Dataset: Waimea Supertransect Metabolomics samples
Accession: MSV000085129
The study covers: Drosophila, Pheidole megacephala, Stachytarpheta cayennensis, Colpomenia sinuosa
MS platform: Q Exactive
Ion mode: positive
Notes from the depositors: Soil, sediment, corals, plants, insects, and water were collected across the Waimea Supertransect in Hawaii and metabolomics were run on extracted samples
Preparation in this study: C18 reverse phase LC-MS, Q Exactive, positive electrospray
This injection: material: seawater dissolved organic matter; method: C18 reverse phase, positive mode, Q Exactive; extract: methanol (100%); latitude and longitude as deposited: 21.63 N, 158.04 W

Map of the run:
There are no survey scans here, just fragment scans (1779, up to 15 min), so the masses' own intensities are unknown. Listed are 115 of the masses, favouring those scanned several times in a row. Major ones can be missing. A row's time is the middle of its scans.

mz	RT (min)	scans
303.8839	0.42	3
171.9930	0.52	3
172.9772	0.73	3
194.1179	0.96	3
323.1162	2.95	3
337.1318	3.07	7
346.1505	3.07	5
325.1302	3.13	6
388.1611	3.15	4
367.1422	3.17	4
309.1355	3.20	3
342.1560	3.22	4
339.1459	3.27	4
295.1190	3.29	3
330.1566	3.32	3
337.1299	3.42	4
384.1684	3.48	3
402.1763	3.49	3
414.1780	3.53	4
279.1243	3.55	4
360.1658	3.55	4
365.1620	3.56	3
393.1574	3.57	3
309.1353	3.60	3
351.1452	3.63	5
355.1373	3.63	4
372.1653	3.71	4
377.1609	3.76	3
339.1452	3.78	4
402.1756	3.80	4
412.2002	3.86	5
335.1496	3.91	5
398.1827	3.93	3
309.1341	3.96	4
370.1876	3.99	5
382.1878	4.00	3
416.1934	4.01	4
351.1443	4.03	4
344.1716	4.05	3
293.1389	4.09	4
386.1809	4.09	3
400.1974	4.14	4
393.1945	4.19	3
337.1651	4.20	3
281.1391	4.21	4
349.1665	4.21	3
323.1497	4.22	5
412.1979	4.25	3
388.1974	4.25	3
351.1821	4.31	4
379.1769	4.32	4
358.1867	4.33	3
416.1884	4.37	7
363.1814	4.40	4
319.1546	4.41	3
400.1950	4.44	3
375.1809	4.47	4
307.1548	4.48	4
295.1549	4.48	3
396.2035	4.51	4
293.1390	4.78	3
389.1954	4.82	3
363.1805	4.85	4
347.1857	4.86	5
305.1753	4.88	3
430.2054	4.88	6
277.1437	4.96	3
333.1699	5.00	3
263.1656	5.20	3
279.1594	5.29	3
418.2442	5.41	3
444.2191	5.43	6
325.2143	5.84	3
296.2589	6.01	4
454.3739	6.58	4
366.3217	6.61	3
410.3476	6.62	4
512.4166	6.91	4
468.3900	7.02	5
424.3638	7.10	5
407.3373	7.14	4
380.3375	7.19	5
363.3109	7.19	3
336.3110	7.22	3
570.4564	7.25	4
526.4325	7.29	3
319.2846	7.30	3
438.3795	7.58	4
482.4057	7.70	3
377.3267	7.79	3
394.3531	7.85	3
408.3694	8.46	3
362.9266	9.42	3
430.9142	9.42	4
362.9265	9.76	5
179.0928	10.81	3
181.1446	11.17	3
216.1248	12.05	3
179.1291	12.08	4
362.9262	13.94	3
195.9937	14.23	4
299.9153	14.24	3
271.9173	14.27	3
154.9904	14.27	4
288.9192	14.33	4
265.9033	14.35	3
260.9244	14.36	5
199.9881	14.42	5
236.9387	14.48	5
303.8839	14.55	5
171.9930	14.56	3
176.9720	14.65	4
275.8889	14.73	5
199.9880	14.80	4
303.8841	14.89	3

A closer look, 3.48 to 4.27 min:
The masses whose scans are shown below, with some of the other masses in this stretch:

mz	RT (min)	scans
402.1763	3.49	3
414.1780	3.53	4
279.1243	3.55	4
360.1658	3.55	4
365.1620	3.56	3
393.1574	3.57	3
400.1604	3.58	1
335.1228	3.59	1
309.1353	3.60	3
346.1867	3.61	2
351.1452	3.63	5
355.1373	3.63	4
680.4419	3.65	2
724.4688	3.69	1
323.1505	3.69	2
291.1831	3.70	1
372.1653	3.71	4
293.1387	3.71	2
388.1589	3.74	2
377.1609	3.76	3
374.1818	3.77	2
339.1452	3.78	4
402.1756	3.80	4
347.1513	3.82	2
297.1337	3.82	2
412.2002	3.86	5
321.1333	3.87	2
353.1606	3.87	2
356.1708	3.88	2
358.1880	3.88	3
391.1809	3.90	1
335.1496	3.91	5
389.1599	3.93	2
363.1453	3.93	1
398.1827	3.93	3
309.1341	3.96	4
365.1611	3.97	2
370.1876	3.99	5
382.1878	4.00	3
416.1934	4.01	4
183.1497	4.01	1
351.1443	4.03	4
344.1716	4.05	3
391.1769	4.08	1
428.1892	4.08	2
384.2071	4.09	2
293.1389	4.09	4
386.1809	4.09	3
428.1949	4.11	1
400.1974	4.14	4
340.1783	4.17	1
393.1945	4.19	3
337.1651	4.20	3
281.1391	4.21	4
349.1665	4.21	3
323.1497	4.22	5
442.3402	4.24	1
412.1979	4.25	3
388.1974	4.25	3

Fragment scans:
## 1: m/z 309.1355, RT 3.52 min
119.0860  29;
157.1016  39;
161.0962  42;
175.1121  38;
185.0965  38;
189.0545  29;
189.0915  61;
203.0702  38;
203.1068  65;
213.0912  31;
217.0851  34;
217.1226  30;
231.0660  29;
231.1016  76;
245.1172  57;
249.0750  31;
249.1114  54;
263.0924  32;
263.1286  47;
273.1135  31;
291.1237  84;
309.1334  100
Likely formula C16H20O6 ([M+H]+, ion C16H21O6+). Confidence 0.86.
Annotated peaks: m/z 119.0860 C9H11+; m/z 157.1016 C12H13+; m/z 161.0962 C11H13O+; m/z 175.1121 C12H15O+; m/z 185.0965 C13H13O+; m/z 189.0545 C11H9O3+; m/z 189.0915 C12H13O2+; m/z 203.1068 C13H15O2+; m/z 213.0912 C14H13O2+; m/z 217.1226 C14H17O2+; m/z 231.0660 C13H11O4+; m/z 231.1016 C14H15O3+; m/z 245.1172 C15H17O3+; m/z 263.0924 C14H15O5+; m/z 263.1286 C15H19O4+; m/z 273.1135 C16H17O4+; m/z 291.1237 C16H19O5+; m/z 309.1334 C16H21O6+ (precursor)

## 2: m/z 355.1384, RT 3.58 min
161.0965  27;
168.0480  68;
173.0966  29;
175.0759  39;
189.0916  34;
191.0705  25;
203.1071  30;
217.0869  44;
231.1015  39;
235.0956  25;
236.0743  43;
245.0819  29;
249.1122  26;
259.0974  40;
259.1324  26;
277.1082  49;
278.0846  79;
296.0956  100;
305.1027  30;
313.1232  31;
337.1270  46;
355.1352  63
Mass differences fit C6H12O6 to 175.0759.

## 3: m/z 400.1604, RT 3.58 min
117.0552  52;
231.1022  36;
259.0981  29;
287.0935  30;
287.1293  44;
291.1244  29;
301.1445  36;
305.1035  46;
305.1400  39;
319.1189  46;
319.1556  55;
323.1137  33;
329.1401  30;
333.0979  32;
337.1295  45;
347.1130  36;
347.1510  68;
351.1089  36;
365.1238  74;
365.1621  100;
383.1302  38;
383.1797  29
Likely formula C18H22O9 ([M+NH4]+, ion C18H26NO9+). Confidence 0.95.
Annotated peaks: m/z 117.0552 C5H9O3+; m/z 231.1022 C14H15O3+; m/z 259.0981 C15H15O4+; m/z 287.0935 C16H15O5+; m/z 287.1293 C17H19O4+; m/z 291.1244 C16H19O5+; m/z 305.1035 C16H17O6+; m/z 305.1400 C17H21O5+; m/z 319.1189 C17H19O6+; m/z 323.1137 C16H19O7+; m/z 333.0979 C17H17O7+; m/z 337.1295 C17H21O7+; m/z 347.1130 C18H19O7+; m/z 351.1089 C17H19O8+; m/z 365.1238 C18H21O8+

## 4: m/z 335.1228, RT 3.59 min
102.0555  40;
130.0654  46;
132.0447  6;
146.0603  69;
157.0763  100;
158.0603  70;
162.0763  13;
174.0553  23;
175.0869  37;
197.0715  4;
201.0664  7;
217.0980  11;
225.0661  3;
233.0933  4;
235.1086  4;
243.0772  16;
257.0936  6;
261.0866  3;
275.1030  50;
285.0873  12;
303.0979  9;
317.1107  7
Probably not a sample metabolite as such: calcium adduct ion, CaC8H24N4O6Na+. Confidence 0.54.

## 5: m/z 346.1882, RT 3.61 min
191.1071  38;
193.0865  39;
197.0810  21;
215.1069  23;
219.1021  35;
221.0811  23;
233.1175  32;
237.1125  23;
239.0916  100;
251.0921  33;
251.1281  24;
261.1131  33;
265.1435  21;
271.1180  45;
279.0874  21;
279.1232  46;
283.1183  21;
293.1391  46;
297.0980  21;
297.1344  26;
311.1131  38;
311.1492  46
Likely formula C16H24O7 ([M+NH4]+, ion C16H28NO7+). Confidence 0.98.
Annotated peaks: m/z 197.0810 C10H13O4+; m/z 215.1069 C14H15O2+; m/z 219.1021 C13H15O3+; m/z 233.1175 C14H17O3+; m/z 237.1125 C13H17O4+; m/z 251.0921 C13H15O5+; m/z 251.1281 C14H19O4+; m/z 261.1131 C15H17O4+; m/z 265.1435 C15H21O4+; m/z 271.1180 C13H19O6+; m/z 279.1232 C15H19O5+; m/z 283.1183 C14H19O6+; m/z 293.1391 C16H21O5+; m/z 297.1344 C15H21O6+; m/z 311.1492 C16H23O6+

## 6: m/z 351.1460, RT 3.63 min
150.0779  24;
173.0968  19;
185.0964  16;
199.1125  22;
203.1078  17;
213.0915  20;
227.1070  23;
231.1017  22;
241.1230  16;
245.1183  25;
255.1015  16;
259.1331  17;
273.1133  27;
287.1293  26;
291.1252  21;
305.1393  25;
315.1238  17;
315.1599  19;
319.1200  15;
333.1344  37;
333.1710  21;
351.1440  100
Likely formula C18H22O7 ([M+H]+, ion C18H23O7+). Confidence 0.86.
Annotated peaks: m/z 173.0968 C12H13O+; m/z 185.0964 C13H13O+; m/z 199.1125 C14H15O+; m/z 203.1078 C13H15O2+; m/z 213.0915 C14H13O2+; m/z 227.1070 C15H15O2+; m/z 231.1017 C14H15O3+; m/z 241.1230 C16H17O2+; m/z 245.1183 C15H17O3+; m/z 255.1015 C16H15O3+; m/z 259.1331 C16H19O3+; m/z 273.1133 C16H17O4+; m/z 287.1293 C17H19O4+; m/z 291.1252 C16H19O5+; m/z 305.1393 C17H21O5+; m/z 315.1238 C18H19O5+; m/z 319.1200 C17H19O6+; m/z 333.1344 C18H21O6+; m/z 351.1440 C18H23O7+ (precursor)

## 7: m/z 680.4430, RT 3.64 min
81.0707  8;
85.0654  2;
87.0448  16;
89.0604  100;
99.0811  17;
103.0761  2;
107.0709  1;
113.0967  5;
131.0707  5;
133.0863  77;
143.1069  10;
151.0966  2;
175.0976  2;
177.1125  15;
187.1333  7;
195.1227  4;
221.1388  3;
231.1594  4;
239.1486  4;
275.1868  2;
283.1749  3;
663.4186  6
Tentatively OCCOCCOCCOCCOCCOCCOCCCCOCCOCCOCCOCCOCCOCCOCCO or a related isomer (C30H62O15, [M+NH4]+). Confidence 0.52.
Annotated peaks: m/z 81.0707 C6H9+; m/z 87.0448 C4H7O2+; m/z 89.0604 C4H9O2+; m/z 99.0811 C6H11O+; m/z 113.0967 C7H13O+; m/z 131.0707 C6H11O3+; m/z 133.0863 C6H13O3+; m/z 143.1069 C8H15O2+; m/z 177.1125 C8H17O4+; m/z 187.1333 C10H19O3+; m/z 231.1594 C12H23O4+; m/z 663.4186 C30H63O15+

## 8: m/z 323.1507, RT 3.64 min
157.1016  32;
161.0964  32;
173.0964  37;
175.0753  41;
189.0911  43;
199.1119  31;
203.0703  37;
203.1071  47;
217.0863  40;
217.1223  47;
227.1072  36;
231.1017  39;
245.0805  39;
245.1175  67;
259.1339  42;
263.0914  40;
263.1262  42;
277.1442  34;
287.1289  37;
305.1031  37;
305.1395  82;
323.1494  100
Likely formula C17H22O6 ([M+H]+, ion C17H23O6+). Confidence 0.86.
Annotated peaks: m/z 157.1016 C12H13+; m/z 161.0964 C11H13O+; m/z 173.0964 C12H13O+; m/z 175.0753 C11H11O2+; m/z 189.0911 C12H13O2+; m/z 199.1119 C14H15O+; m/z 203.0703 C12H11O3+; m/z 203.1071 C13H15O2+; m/z 217.0863 C13H13O3+; m/z 217.1223 C14H17O2+; m/z 227.1072 C15H15O2+; m/z 231.1017 C14H15O3+; m/z 245.1175 C15H17O3+; m/z 259.1339 C16H19O3+; m/z 263.0914 C14H15O5+; m/z 277.1442 C16H21O4+; m/z 287.1289 C17H19O4+; m/z 305.1395 C17H21O5+; m/z 323.1494 C17H23O6+ (precursor)

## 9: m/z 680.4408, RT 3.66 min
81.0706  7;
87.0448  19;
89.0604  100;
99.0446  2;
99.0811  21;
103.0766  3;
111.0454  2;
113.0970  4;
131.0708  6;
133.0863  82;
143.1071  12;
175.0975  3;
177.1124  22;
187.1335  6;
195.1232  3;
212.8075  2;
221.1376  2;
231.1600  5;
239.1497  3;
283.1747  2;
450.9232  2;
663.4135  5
Tentatively OCCOCCOCCOCCOCCOCCOCCCCOCCOCCOCCOCCOCCOCCOCCO or a related isomer (C30H62O15, [M+NH4]+). Confidence 0.52. Likely class: Organooxygen compounds.
Annotated peaks: m/z 81.0706 C6H9+; m/z 87.0448 C4H7O2+; m/z 89.0604 C4H9O2+; m/z 99.0811 C6H11O+; m/z 131.0708 C6H11O3+; m/z 133.0863 C6H13O3+; m/z 143.1071 C8H15O2+; m/z 177.1124 C8H17O4+; m/z 187.1335 C10H19O3+; m/z 231.1600 C12H23O4+

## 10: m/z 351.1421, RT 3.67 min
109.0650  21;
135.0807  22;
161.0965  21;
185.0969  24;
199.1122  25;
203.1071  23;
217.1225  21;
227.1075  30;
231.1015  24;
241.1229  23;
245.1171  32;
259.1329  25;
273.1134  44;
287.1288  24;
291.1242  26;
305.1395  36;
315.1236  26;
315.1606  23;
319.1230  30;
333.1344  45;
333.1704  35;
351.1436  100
Likely formula C18H22O7 ([M+H]+, ion C18H23O7+). Confidence 0.87.
Annotated peaks: m/z 109.0650 C7H9O+; m/z 135.0807 C9H11O+; m/z 161.0965 C11H13O+; m/z 185.0969 C13H13O+; m/z 199.1122 C14H15O+; m/z 203.1071 C13H15O2+; m/z 217.1225 C14H17O2+; m/z 227.1075 C15H15O2+; m/z 231.1015 C14H15O3+; m/z 241.1229 C16H17O2+; m/z 259.1329 C16H19O3+; m/z 273.1134 C16H17O4+; m/z 287.1288 C17H19O4+; m/z 291.1242 C16H19O5+; m/z 305.1395 C17H21O5+; m/z 315.1236 C18H19O5+; m/z 333.1344 C18H21O6+; m/z 351.1436 C18H23O7+ (precursor)

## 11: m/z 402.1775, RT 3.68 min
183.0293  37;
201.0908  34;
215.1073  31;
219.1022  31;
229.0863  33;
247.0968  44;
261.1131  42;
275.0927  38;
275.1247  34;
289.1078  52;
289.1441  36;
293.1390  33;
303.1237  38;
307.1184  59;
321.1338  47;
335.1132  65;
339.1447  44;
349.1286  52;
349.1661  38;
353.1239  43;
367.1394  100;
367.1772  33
Reads as metal adduct ion. Confidence 0.70.

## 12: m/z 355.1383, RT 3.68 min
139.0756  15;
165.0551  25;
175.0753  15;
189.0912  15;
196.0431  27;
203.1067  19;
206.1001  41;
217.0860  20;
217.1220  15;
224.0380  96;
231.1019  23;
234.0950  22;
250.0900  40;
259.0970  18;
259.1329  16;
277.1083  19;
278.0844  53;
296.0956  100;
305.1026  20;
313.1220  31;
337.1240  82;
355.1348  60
Probably not a sample metabolite as such: calcium adduct ion, CaC15H27N2O3S+. Confidence 0.61.

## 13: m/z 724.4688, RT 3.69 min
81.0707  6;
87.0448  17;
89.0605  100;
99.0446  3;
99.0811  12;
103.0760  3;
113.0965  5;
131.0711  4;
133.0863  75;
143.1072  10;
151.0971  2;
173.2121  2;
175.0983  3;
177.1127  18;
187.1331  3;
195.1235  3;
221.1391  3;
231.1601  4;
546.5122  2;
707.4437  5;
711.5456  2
Ion formula probably C32H70NO16+. Confidence 0.59.
Annotated peaks: m/z 81.0707 C6H9+; m/z 87.0448 C4H7O2+; m/z 89.0605 C4H9O2+; m/z 99.0811 C6H11O+; m/z 113.0965 C7H13O+; m/z 131.0711 C6H11O3+; m/z 133.0863 C6H13O3+; m/z 143.1072 C8H15O2+; m/z 177.1127 C8H17O4+; m/z 707.4437 C32H67O16+
Possible structures for C32H66O16 [M+NH4]+ (probability): 0.11 OCCOCCOCCOCCOCCOCCOCCOCCCCOCCOCCOCCOCCOCCOCCOCCO (in silico); 0.04 CCOCCOCCOCCOCCOCCOCCOCCOCCOCCOCCOCCOCCOCCOCCOCCO; 0.85 something else

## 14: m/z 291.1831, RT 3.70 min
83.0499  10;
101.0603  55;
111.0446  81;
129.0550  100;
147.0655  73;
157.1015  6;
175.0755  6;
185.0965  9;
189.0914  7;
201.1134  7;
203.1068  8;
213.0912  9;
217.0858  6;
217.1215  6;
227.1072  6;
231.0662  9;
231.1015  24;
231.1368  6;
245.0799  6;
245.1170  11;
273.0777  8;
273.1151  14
Fragments with one fitting formula: 157.1015 C12H13+, 101.0603 C5H9O2+, 83.0499 C5H7O+.

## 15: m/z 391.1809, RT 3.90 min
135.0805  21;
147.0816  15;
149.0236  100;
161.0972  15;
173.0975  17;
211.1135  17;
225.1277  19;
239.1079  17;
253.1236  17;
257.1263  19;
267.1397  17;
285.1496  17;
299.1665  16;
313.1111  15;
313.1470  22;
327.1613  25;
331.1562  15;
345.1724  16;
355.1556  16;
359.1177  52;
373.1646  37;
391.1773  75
No confident match or formula.

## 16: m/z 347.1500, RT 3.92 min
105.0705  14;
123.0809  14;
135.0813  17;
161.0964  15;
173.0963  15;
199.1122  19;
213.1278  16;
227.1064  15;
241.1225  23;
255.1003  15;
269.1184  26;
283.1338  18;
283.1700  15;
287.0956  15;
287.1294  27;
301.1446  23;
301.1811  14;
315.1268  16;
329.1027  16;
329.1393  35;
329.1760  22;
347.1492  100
The ion is C19H23O6+. A better scan would help confirm this. Confidence 0.95.
Annotated peaks: m/z 105.0705 C8H9+; m/z 123.0809 C8H11O+; m/z 135.0813 C9H11O+; m/z 161.0964 C11H13O+; m/z 173.0963 C12H13O+; m/z 199.1122 C14H15O+; m/z 213.1278 C15H17O+; m/z 241.1225 C16H17O2+; m/z 269.1184 C17H17O3+; m/z 283.1338 C18H19O3+; m/z 287.1294 C17H19O4+; m/z 301.1446 C18H21O4+; m/z 329.1393 C19H21O5+; m/z 347.1492 C19H23O6+ (precursor)

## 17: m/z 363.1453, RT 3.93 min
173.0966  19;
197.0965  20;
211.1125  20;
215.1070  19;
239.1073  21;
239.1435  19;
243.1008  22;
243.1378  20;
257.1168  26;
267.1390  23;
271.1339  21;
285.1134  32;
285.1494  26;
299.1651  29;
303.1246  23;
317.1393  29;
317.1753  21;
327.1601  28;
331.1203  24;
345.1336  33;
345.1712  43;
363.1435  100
Likely formula C19H22O7 ([M+H]+, ion C19H23O7+). Confidence 0.84.
Annotated peaks: m/z 173.0966 C12H13O+; m/z 197.0965 C14H13O+; m/z 211.1125 C15H15O+; m/z 215.1070 C14H15O2+; m/z 239.1073 C16H15O2+; m/z 239.1435 C17H19O+; m/z 267.1390 C18H19O2+; m/z 271.1339 C17H19O3+; m/z 285.1134 C17H17O4+; m/z 285.1494 C18H21O3+; m/z 303.1246 C17H19O5+; m/z 317.1393 C18H21O5+; m/z 331.1203 C18H19O6+; m/z 345.1336 C19H21O6+; m/z 363.1435 C19H23O7+ (precursor)

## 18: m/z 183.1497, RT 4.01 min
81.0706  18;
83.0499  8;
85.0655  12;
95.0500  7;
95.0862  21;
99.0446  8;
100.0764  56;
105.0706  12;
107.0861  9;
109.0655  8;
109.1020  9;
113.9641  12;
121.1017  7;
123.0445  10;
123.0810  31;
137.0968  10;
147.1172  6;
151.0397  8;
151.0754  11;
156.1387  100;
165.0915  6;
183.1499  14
Likely formula C10H18N2O ([M+H]+, ion C10H19N2O+). Confidence 0.76.
Annotated peaks: m/z 81.0706 C6H9+; m/z 83.0499 C5H7O+; m/z 85.0655 C5H9O+; m/z 95.0500 C6H7O+; m/z 95.0862 C7H11+; m/z 100.0764 C5H10NO+; m/z 105.0706 C8H9+; m/z 107.0861 C8H11+; m/z 109.0655 C7H9O+; m/z 109.1020 C8H13+; m/z 121.1017 C9H13+; m/z 123.0810 C8H11O+; m/z 137.0968 C9H13O+; m/z 156.1387 C9H18NO+; m/z 183.1499 C10H19N2O+ (precursor)

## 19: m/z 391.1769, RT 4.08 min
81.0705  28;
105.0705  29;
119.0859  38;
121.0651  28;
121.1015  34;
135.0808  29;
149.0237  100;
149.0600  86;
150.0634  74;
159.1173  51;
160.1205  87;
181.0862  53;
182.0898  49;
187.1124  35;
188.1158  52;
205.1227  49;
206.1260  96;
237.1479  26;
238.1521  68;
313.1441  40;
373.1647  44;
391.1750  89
[M+H]+ of C21H26O7; best candidate, uncertain: Salvinorin B, COC(=O)C1CC(O)C(=O)C2C1(C)CCC1C(=O)OC(c3ccoc3)CC12C. A better scan would help confirm this. Confidence 0.52.
Annotated peaks: m/z 81.0705 C6H9+; m/z 105.0705 C8H9+; m/z 119.0859 C9H11+; m/z 121.0651 C8H9O+; m/z 121.1015 C9H13+; m/z 135.0808 C9H11O+; m/z 149.0237 C8H5O3+; m/z 149.0600 C9H9O2+; m/z 159.1173 C12H15+; m/z 181.0862 C10H13O3+; m/z 187.1124 C13H15O+; m/z 205.1227 C13H17O2+; m/z 313.1441 C19H21O4+; m/z 373.1647 C21H25O6+; m/z 391.1750 C21H27O7+ (precursor)
Possible structures for C21H26O7 [M+H]+ (probability): 0.52 Salvinorin B, COC(=O)C1CC(O)C(=O)C2C1(C)CCC1C(=O)OC(c3ccoc3)CC12C; 0.48 something else

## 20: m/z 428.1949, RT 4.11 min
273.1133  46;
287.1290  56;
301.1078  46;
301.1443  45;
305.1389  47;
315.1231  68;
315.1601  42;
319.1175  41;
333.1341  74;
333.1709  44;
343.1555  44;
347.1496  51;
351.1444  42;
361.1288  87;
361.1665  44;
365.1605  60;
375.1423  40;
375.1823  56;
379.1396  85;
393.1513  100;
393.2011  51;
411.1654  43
Reads as metal adduct ion. Confidence 0.69.

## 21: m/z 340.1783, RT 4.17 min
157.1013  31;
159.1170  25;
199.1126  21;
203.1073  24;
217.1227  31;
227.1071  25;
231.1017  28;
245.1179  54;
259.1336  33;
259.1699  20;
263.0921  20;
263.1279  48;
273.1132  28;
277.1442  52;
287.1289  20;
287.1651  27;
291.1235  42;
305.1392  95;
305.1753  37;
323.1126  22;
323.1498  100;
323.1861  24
Fragments with one fitting formula: 159.1170 C12H15+, 157.1013 C12H13+.

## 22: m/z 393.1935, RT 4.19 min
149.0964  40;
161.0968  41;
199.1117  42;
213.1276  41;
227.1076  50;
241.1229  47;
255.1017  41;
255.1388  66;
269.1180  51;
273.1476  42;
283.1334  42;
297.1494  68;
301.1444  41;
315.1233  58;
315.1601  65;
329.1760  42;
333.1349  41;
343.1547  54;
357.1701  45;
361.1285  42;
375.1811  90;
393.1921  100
Likely formula C21H28O7 ([M+H]+, ion C21H29O7+). Confidence 0.86.
Annotated peaks: m/z 149.0964 C10H13O+; m/z 161.0968 C11H13O+; m/z 199.1117 C14H15O+; m/z 213.1276 C15H17O+; m/z 227.1076 C15H15O2+; m/z 241.1229 C16H17O2+; m/z 255.1388 C17H19O2+; m/z 283.1334 C18H19O3+; m/z 297.1494 C19H21O3+; m/z 301.1444 C18H21O4+; m/z 315.1233 C18H19O5+; m/z 315.1601 C19H23O4+; m/z 329.1760 C20H25O4+; m/z 333.1349 C18H21O6+; m/z 343.1547 C20H23O5+; m/z 357.1701 C21H25O5+; m/z 375.1811 C21H27O6+; m/z 393.1921 C21H29O7+ (precursor)

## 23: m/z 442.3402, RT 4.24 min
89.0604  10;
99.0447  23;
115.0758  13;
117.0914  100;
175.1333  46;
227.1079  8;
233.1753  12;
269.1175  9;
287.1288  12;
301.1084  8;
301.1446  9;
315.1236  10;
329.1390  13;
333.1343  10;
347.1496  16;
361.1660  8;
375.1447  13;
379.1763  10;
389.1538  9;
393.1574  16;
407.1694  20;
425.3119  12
Likely PPG (7), CC(O)COC(C)COC(C)COC(C)COC(C)COC(C)COC(C)CO or a close isomer (C21H44O8, [M+NH4]+). Confidence 0.76. Likely class: Organooxygen compounds.
Annotated peaks: m/z 89.0604 C4H9O2+; m/z 99.0447 C5H7O2+; m/z 115.0758 C6H11O2+; m/z 117.0914 C6H13O2+; m/z 175.1333 C9H19O3+; m/z 233.1753 C12H25O4+; m/z 425.3119 C21H45O8+
Possible structures for C21H44O8 [M+NH4]+ (probability): 0.16 PPG (7), CC(O)COC(C)COC(C)COC(C)COC(C)COC(C)COC(C)CO; 0.84 something else

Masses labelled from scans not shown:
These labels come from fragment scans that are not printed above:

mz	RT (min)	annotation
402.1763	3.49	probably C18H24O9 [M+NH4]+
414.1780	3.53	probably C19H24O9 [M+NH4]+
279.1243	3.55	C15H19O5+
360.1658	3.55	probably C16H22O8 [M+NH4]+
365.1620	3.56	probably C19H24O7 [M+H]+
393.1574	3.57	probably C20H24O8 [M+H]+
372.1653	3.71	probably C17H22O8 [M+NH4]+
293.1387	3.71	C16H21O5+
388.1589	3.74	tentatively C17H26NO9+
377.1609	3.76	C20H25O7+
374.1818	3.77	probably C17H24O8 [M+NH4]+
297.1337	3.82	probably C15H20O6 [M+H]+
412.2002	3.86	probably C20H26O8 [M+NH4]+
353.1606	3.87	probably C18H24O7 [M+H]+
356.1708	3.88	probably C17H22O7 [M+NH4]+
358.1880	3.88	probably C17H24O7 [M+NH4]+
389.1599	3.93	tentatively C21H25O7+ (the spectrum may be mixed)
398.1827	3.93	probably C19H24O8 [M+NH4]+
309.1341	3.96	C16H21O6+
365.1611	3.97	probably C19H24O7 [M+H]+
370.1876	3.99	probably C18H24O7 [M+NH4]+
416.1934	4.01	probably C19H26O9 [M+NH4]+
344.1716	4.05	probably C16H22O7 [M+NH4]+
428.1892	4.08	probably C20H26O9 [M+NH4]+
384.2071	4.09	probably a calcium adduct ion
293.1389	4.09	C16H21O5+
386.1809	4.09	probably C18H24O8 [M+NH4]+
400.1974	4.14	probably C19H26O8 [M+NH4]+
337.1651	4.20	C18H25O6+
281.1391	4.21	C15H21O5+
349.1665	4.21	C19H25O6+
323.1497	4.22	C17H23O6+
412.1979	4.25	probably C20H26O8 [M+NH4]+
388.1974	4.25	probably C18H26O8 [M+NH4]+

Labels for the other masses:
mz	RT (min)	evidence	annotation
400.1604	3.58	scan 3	probably C18H22O9 [M+NH4]+
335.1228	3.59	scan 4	probably a calcium adduct ion
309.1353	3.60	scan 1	probably C16H20O6 [M+H]+
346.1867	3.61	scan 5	probably C16H24O7 [M+NH4]+
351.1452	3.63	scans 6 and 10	probably C18H22O7 [M+H]+
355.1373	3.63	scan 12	probably a calcium adduct ion
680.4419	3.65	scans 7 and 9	tentatively OCCOCCOCCOCCOCCOCCOCCCCOCCOCCOCCOCCOCCOCCOCCO or an isomer, C30H62O15 [M+NH4]+, usually a lab contaminant
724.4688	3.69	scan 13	tentatively C32H70NO16+, in a PEG-type series, so probably a contaminant
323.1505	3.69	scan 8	probably C17H22O6 [M+H]+
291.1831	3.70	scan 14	unknown
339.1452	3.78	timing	probably [M+H-H2O]+ of the molecule that gives 374.1818 (C17H24O8)
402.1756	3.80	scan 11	probably a metal adduct ion
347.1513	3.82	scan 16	probably C19H23O6+
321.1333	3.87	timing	probably [M+H-H2O]+ of the molecule that gives 356.1708 (C17H22O7)
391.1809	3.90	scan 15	unknown
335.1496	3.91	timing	probably [M+H-H2O]+ of the molecule that gives 353.1606 (C18H24O7)
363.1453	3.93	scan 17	probably C19H22O7 [M+H]+
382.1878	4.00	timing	probably [M+NH4]+ of the molecule that gives 365.1611 (C19H24O7)
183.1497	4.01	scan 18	probably C10H18N2O [M+H]+
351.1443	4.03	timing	probably [M+H-H2O]+ of the molecule that gives 386.1809 (C18H24O8)
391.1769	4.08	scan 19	tentatively Salvinorin B, C21H26O7 [M+H]+
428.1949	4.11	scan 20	probably a metal adduct ion
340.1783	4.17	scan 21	unknown
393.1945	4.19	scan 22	probably C21H28O7 [M+H]+
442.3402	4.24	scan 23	likely PPG (7) or an isomer, C21H44O8 [M+NH4]+, usually a lab contaminant

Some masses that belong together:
- At 3.77 min, 2 masses probably come from one molecule, C17H24O8: 374.1818 [M+NH4]+ and 339.1452 [M+H-H2O]+.
- At 3.87 min, 2 masses probably come from one molecule, C18H24O7: 353.1606 [M+H]+ and 335.1496 [M+H-H2O]+.
- At 3.88 min, 2 masses probably come from one molecule, C17H22O7: 356.1708 [M+NH4]+ and 321.1333 [M+H-H2O]+.
- At 3.97 min, 2 masses probably come from one molecule, C19H24O7: 365.1611 [M+H]+ and 382.1878 [M+NH4]+.
- At 4.09 min, 2 masses probably come from one molecule, C18H24O8: 386.1809 [M+NH4]+ and 351.1443 [M+H-H2O]+.